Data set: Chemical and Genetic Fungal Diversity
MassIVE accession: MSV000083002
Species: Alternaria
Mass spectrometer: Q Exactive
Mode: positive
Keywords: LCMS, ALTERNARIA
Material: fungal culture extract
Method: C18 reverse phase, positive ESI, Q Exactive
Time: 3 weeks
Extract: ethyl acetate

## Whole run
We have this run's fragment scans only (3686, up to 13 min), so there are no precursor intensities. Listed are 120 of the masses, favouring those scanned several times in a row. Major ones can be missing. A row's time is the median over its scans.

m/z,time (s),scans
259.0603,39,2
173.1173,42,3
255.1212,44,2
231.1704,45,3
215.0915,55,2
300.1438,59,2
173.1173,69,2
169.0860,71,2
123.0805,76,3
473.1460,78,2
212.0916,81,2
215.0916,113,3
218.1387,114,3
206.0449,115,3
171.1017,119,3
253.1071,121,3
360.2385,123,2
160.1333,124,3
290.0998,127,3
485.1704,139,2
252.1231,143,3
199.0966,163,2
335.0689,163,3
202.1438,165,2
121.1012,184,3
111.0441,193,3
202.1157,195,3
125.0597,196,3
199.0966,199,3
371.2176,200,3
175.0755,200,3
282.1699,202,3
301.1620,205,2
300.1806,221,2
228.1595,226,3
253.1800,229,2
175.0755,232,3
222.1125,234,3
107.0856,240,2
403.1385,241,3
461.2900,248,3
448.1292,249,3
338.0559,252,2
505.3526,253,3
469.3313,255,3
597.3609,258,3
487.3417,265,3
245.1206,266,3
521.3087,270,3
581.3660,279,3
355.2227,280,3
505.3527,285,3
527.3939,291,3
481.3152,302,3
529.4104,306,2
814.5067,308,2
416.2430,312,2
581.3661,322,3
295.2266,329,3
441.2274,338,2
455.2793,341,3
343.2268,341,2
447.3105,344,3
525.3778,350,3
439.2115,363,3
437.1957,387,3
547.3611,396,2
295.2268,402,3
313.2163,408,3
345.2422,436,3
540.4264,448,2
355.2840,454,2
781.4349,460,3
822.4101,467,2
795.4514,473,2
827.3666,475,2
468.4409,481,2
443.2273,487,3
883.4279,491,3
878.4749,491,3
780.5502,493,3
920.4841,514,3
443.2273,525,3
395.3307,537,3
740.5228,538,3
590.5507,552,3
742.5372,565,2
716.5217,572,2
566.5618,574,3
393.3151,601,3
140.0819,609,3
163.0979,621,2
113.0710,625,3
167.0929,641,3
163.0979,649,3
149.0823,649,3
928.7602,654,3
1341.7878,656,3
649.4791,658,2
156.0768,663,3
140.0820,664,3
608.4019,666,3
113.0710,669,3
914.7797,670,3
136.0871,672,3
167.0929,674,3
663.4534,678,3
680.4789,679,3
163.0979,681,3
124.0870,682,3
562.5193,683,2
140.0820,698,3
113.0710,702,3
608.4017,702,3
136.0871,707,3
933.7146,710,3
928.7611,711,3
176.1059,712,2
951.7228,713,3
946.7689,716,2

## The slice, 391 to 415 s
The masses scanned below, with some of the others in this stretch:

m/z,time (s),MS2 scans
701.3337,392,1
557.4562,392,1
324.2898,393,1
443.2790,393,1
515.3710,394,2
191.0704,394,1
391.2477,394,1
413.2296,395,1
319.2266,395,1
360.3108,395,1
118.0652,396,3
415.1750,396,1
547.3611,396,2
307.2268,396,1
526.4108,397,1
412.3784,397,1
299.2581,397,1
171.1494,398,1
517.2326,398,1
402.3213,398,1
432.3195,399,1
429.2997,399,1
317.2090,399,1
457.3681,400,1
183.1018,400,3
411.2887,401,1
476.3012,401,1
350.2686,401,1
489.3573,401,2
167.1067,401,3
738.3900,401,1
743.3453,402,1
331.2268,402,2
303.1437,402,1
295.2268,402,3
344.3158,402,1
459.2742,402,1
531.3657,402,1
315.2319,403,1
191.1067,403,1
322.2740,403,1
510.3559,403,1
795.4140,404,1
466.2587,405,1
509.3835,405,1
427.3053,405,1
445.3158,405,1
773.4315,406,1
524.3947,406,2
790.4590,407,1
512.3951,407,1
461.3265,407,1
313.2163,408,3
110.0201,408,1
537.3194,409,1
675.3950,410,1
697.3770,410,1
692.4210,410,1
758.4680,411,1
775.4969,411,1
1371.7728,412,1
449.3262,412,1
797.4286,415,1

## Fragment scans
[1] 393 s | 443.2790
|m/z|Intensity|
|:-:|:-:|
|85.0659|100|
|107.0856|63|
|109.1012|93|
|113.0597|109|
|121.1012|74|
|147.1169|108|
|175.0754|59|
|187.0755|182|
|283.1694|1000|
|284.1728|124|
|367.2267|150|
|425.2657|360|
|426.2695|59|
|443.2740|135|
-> The ion is C27H39O5+. May be an in-source fragment.

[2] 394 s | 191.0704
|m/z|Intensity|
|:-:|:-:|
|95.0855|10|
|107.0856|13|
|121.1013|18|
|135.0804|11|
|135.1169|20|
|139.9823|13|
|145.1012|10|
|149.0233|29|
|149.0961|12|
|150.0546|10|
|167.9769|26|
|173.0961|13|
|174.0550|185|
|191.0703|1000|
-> The ion is C11H11O3+. May be an in-source fragment.

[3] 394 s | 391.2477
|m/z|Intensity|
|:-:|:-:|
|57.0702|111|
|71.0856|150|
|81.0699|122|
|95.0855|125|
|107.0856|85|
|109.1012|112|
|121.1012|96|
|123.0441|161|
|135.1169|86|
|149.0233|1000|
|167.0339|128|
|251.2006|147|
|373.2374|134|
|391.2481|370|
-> The ion is C23H35O5+.

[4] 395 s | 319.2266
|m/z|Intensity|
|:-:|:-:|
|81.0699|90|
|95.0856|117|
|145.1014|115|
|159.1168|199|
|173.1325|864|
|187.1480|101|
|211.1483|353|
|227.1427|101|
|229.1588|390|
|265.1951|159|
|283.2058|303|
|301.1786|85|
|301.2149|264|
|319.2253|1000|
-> The ion is C20H31O3+.

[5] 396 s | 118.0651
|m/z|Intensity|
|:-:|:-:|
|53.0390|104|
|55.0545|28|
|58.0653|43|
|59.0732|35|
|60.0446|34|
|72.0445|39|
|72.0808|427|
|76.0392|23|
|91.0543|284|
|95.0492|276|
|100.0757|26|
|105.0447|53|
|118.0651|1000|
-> Tentative composition C8H8N+.

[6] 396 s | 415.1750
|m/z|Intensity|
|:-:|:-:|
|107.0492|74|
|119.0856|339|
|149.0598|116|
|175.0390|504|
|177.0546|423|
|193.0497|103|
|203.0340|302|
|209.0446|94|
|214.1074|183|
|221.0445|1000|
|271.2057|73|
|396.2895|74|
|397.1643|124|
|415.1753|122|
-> The ion is C23H27O7+.

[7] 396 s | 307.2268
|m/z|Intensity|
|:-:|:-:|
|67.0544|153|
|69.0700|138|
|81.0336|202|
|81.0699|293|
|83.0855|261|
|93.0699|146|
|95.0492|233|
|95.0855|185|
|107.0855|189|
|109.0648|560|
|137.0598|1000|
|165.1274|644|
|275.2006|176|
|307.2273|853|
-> The ion is C19H31O3+.

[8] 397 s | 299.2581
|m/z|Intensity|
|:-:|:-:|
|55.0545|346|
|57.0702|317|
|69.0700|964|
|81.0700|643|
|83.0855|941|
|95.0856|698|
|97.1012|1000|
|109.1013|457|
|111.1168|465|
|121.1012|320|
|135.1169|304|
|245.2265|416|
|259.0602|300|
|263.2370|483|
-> The ion is C18H35O3+.

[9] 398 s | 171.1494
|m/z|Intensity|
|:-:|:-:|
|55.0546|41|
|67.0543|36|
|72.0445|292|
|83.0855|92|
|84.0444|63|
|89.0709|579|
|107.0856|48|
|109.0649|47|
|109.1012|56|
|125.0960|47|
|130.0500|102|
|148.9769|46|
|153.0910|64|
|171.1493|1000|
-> Ion C9H19N2O+, likely [M+H]+ of C9H18N2O; structure open.
Candidates for C9H18N2O [M+H]+, with the chance of each: 3-Cyclohexyl-1,1-dimethylurea, CN(C)C(=O)NC1CCCCC1 (0.14) | other (0.86)

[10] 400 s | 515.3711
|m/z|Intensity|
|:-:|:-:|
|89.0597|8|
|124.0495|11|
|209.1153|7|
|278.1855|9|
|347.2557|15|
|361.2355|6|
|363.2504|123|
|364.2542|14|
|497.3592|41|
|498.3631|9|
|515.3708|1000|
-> Tentative composition C30H52NaO5+.
Candidates for C30H52O5 [M+Na]+, with the chance of each: Polacandrin, CC(C)(O)C1CCC(C)(C2CCC3(C)C2C(O)CC2C4(C)C(O)CC(O)C(C)(C)C4CCC23C)O1 (0.12) | CC(C)(O)C1CCC(C)(C2(O)CCC3(C)C2C(O)CC2C4(C)CCC(O)C(C)(C)C4CCC23C)O1 (0.03) | other (0.85)

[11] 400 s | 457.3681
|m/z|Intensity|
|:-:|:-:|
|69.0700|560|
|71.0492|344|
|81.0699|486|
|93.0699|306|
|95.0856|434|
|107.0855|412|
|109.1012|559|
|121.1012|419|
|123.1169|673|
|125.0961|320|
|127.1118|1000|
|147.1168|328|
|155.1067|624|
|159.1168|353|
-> Level 3: related to the [M+H-H2O]+ ion of Panaxatriol, CC1(C)CCCC(C)(C2CCC3(C)C2C(O)CC2C4(C)CCC(O)C(C)(C)C4C(O)CC23C)O1, with -H2 (-2.0157 Da). Ion formula C30H49O3+. The formula is firmer than the structure.

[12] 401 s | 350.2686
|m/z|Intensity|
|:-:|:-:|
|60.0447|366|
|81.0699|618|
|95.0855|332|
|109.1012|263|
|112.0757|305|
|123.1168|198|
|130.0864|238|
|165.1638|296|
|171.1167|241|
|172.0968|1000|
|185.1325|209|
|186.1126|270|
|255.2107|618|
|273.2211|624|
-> The ion is C21H36NO3+.

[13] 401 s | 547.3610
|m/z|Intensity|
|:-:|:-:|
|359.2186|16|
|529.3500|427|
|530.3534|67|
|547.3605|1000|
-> Ion C30H52NaO7+, likely [M+Na]+ of C30H52O7; structure open. Class: Prenol lipids.

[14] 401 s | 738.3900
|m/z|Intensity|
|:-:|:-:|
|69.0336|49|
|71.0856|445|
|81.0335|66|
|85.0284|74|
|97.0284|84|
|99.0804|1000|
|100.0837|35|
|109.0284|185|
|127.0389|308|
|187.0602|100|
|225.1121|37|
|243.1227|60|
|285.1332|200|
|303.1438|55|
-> Ion C34H60NO16+, likely [M+NH4]+ of C34H56O16; structure open. Class: Saccharolipids.

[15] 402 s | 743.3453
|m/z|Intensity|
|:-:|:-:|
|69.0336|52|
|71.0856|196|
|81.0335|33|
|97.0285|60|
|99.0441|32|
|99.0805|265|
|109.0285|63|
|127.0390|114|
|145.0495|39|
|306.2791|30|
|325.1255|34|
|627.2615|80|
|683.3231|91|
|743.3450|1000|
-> Comes out with scan 14, and together they fit one molecule, C34H56O16, as [M+NH4]+ there and [M+Na]+ here. So this ion is probably C34H56NaO16+.

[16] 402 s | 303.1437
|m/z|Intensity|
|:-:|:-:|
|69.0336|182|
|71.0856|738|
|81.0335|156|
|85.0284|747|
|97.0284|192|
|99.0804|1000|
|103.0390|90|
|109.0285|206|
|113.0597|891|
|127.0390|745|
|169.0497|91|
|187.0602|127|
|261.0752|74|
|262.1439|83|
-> The ion is C14H23O7+.

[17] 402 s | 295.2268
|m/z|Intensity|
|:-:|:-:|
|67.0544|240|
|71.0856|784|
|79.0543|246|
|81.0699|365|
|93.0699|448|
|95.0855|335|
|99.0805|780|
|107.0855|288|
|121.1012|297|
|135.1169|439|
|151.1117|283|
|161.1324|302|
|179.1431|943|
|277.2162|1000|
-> Tentatively the lipid FA 18:3;O (C18H30O3, [M+H]+).

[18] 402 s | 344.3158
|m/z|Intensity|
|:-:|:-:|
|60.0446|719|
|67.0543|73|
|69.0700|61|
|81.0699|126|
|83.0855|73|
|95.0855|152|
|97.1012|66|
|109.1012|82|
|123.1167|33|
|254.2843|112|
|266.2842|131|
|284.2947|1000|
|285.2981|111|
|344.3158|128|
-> The ion is C20H42NO3+.

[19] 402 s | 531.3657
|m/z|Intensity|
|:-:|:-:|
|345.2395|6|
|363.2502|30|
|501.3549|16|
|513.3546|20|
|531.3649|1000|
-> The ion is C30H52NaO6+.

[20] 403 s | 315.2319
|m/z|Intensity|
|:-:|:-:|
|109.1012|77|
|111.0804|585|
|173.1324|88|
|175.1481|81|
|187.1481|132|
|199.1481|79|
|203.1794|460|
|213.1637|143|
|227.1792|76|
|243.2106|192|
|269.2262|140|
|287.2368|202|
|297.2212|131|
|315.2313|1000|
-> The ion is C21H31O2+.

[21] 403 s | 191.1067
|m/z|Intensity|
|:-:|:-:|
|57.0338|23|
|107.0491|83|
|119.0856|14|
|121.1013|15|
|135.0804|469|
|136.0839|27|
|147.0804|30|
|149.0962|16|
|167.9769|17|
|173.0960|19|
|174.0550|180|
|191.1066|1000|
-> The ion is C12H15O2+.

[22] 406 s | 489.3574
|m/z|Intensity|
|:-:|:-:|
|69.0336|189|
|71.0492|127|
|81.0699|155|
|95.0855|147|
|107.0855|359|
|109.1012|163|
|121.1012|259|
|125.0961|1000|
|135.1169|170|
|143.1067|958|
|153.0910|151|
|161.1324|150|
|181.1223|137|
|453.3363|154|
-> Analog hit: Cycloastragenol | CC(C)(O)C1CCC(C)(C2C(O)CC3(C)C4CC(O)C5C(C)(C)C(O)CCC56CC46CCC23C)O1 | [M+H-H2O]+ | delta +15.9949 | +O. Ion formula C30H49O5+. The formula is firmer than the structure.

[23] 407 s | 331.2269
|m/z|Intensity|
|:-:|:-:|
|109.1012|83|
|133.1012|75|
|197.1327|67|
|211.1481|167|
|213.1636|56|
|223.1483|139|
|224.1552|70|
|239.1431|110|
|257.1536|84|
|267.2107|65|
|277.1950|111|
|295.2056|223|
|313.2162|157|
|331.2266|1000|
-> Ion C21H31O3+, likely [M+H]+ of C21H30O3; structure open.

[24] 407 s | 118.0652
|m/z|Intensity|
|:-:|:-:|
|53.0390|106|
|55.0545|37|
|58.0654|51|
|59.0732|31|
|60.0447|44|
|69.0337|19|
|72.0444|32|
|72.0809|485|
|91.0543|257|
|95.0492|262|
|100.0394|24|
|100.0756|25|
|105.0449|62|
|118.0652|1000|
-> Tentative composition C8H8N+.

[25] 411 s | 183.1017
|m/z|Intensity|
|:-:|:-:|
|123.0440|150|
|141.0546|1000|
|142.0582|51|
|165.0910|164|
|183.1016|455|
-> The ion is C10H15O3+.

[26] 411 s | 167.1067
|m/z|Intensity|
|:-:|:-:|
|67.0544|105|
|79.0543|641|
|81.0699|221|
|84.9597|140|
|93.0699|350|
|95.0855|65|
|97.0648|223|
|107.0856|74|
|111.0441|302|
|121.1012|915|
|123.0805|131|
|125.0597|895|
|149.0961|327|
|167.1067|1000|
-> The ion is C10H15O2+.

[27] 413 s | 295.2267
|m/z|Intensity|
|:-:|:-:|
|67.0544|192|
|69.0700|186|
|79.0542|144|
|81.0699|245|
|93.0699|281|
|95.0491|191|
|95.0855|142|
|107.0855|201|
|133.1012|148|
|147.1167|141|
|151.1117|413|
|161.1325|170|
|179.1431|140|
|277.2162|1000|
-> Tentatively the lipid FA 18:3;O (C18H30O3, [M+H]+).

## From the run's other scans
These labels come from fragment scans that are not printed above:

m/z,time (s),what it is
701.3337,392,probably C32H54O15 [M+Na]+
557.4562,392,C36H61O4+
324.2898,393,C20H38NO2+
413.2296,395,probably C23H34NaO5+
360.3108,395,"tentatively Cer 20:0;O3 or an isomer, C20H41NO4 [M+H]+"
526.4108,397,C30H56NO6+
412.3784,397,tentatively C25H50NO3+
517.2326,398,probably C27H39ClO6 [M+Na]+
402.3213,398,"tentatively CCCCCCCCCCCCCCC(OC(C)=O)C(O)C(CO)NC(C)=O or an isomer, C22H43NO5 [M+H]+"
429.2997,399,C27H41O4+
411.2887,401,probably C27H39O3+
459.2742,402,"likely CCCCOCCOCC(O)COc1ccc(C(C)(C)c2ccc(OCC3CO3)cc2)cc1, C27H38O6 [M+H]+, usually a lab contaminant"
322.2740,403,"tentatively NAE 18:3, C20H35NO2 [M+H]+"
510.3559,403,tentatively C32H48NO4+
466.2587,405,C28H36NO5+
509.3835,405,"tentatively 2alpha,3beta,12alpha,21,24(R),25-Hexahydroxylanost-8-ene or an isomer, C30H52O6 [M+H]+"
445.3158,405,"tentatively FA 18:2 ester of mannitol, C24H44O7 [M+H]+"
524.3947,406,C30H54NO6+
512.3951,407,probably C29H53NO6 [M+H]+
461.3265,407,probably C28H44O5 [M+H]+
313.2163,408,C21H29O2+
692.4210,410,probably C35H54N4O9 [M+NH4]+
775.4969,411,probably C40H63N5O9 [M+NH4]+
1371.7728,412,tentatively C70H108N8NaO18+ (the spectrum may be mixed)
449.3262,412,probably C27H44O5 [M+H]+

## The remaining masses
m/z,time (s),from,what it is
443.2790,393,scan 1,C27H39O5+
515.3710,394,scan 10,tentatively C30H52NaO5+
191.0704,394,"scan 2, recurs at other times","probably C11H11O3+ (perhaps background, or a peak's tail)"
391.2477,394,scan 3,C23H35O5+
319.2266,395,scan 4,C20H31O3+
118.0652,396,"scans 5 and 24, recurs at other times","tentatively C8H8N+ (perhaps background, or a peak's tail)"
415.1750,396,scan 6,C23H27O7+
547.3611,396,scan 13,probably C30H52O7 [M+Na]+
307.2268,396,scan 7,C19H31O3+
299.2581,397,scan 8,C18H35O3+
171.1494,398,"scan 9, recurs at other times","probably C9H18N2O [M+H]+ (perhaps background, or a peak's tail)"
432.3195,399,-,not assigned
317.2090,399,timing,probably [M+Na]+ of the molecule that gives 295.2268 (tentatively FA 18:3;O)
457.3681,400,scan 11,C30H49O3+
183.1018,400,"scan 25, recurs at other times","C10H15O3+ (perhaps background, or a peak's tail)"
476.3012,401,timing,"probably [M+NH4]+ of the molecule that gives 459.2742 (C27H38O6), usually a lab contaminant"
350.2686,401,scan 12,C21H36NO3+
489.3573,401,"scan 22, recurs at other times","C30H49O5+ (perhaps background, or a peak's tail)"
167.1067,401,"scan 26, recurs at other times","C10H15O2+ (perhaps background, or a peak's tail)"
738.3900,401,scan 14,probably C34H56O16 [M+NH4]+
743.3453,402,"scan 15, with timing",probably [M+Na]+ of the molecule that gives 738.3900 (C34H56O16)
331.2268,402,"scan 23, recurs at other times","probably C21H30O3 [M+H]+ (perhaps background, or a peak's tail)"
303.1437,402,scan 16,C14H23O7+
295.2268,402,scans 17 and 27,"tentatively FA 18:3;O, C18H30O3 [M+H]+"
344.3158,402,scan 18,C20H42NO3+
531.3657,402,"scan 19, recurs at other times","C30H52NaO6+ (perhaps background, or a peak's tail)"
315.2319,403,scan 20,C21H31O2+
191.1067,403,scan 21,C12H15O2+
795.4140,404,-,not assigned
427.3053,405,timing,probably [M+H-H2O]+ of the molecule that gives 445.3158 (tentatively FA 18:2 ester of mannitol)
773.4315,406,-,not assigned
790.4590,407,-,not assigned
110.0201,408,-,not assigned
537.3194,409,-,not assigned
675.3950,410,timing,probably [M+H]+ of the molecule that gives 692.4210 (C35H54N4O9)
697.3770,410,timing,probably [M+Na]+ of the molecule that gives 692.4210 (C35H54N4O9)
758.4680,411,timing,probably [M+H]+ of the molecule that gives 775.4969 (C40H63N5O9)
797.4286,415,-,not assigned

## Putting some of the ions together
- At 401 s, 2 masses probably come from one molecule, C34H56O16: 738.3900 [M+NH4]+ and 743.3453 [M+Na]+.
- At 402 s, 2 masses probably come from one molecule, tentatively FA 18:3;O (C18H30O3): 295.2268 [M+H]+ and 317.2090 [M+Na]+.
- At 402 s, 2 masses probably come from one molecule, likely CCCCOCCOCC(O)COc1ccc(C(C)(C)c2ccc(OCC3CO3)cc2)cc1 (C27H38O6), usually a lab contaminant: 459.2742 [M+H]+ and 476.3012 [M+NH4]+.
- At 405 s, 2 masses probably come from one molecule, tentatively FA 18:2 ester of mannitol (C24H44O7): 445.3158 [M+H]+ and 427.3053 [M+H-H2O]+.
- At 410 s, 3 masses probably come from one molecule, C35H54N4O9: 692.4210 [M+NH4]+, 675.3950 [M+H]+ and 697.3770 [M+Na]+.
- At 411 s, 2 masses probably come from one molecule, C40H63N5O9: 775.4969 [M+NH4]+ and 758.4680 [M+H]+.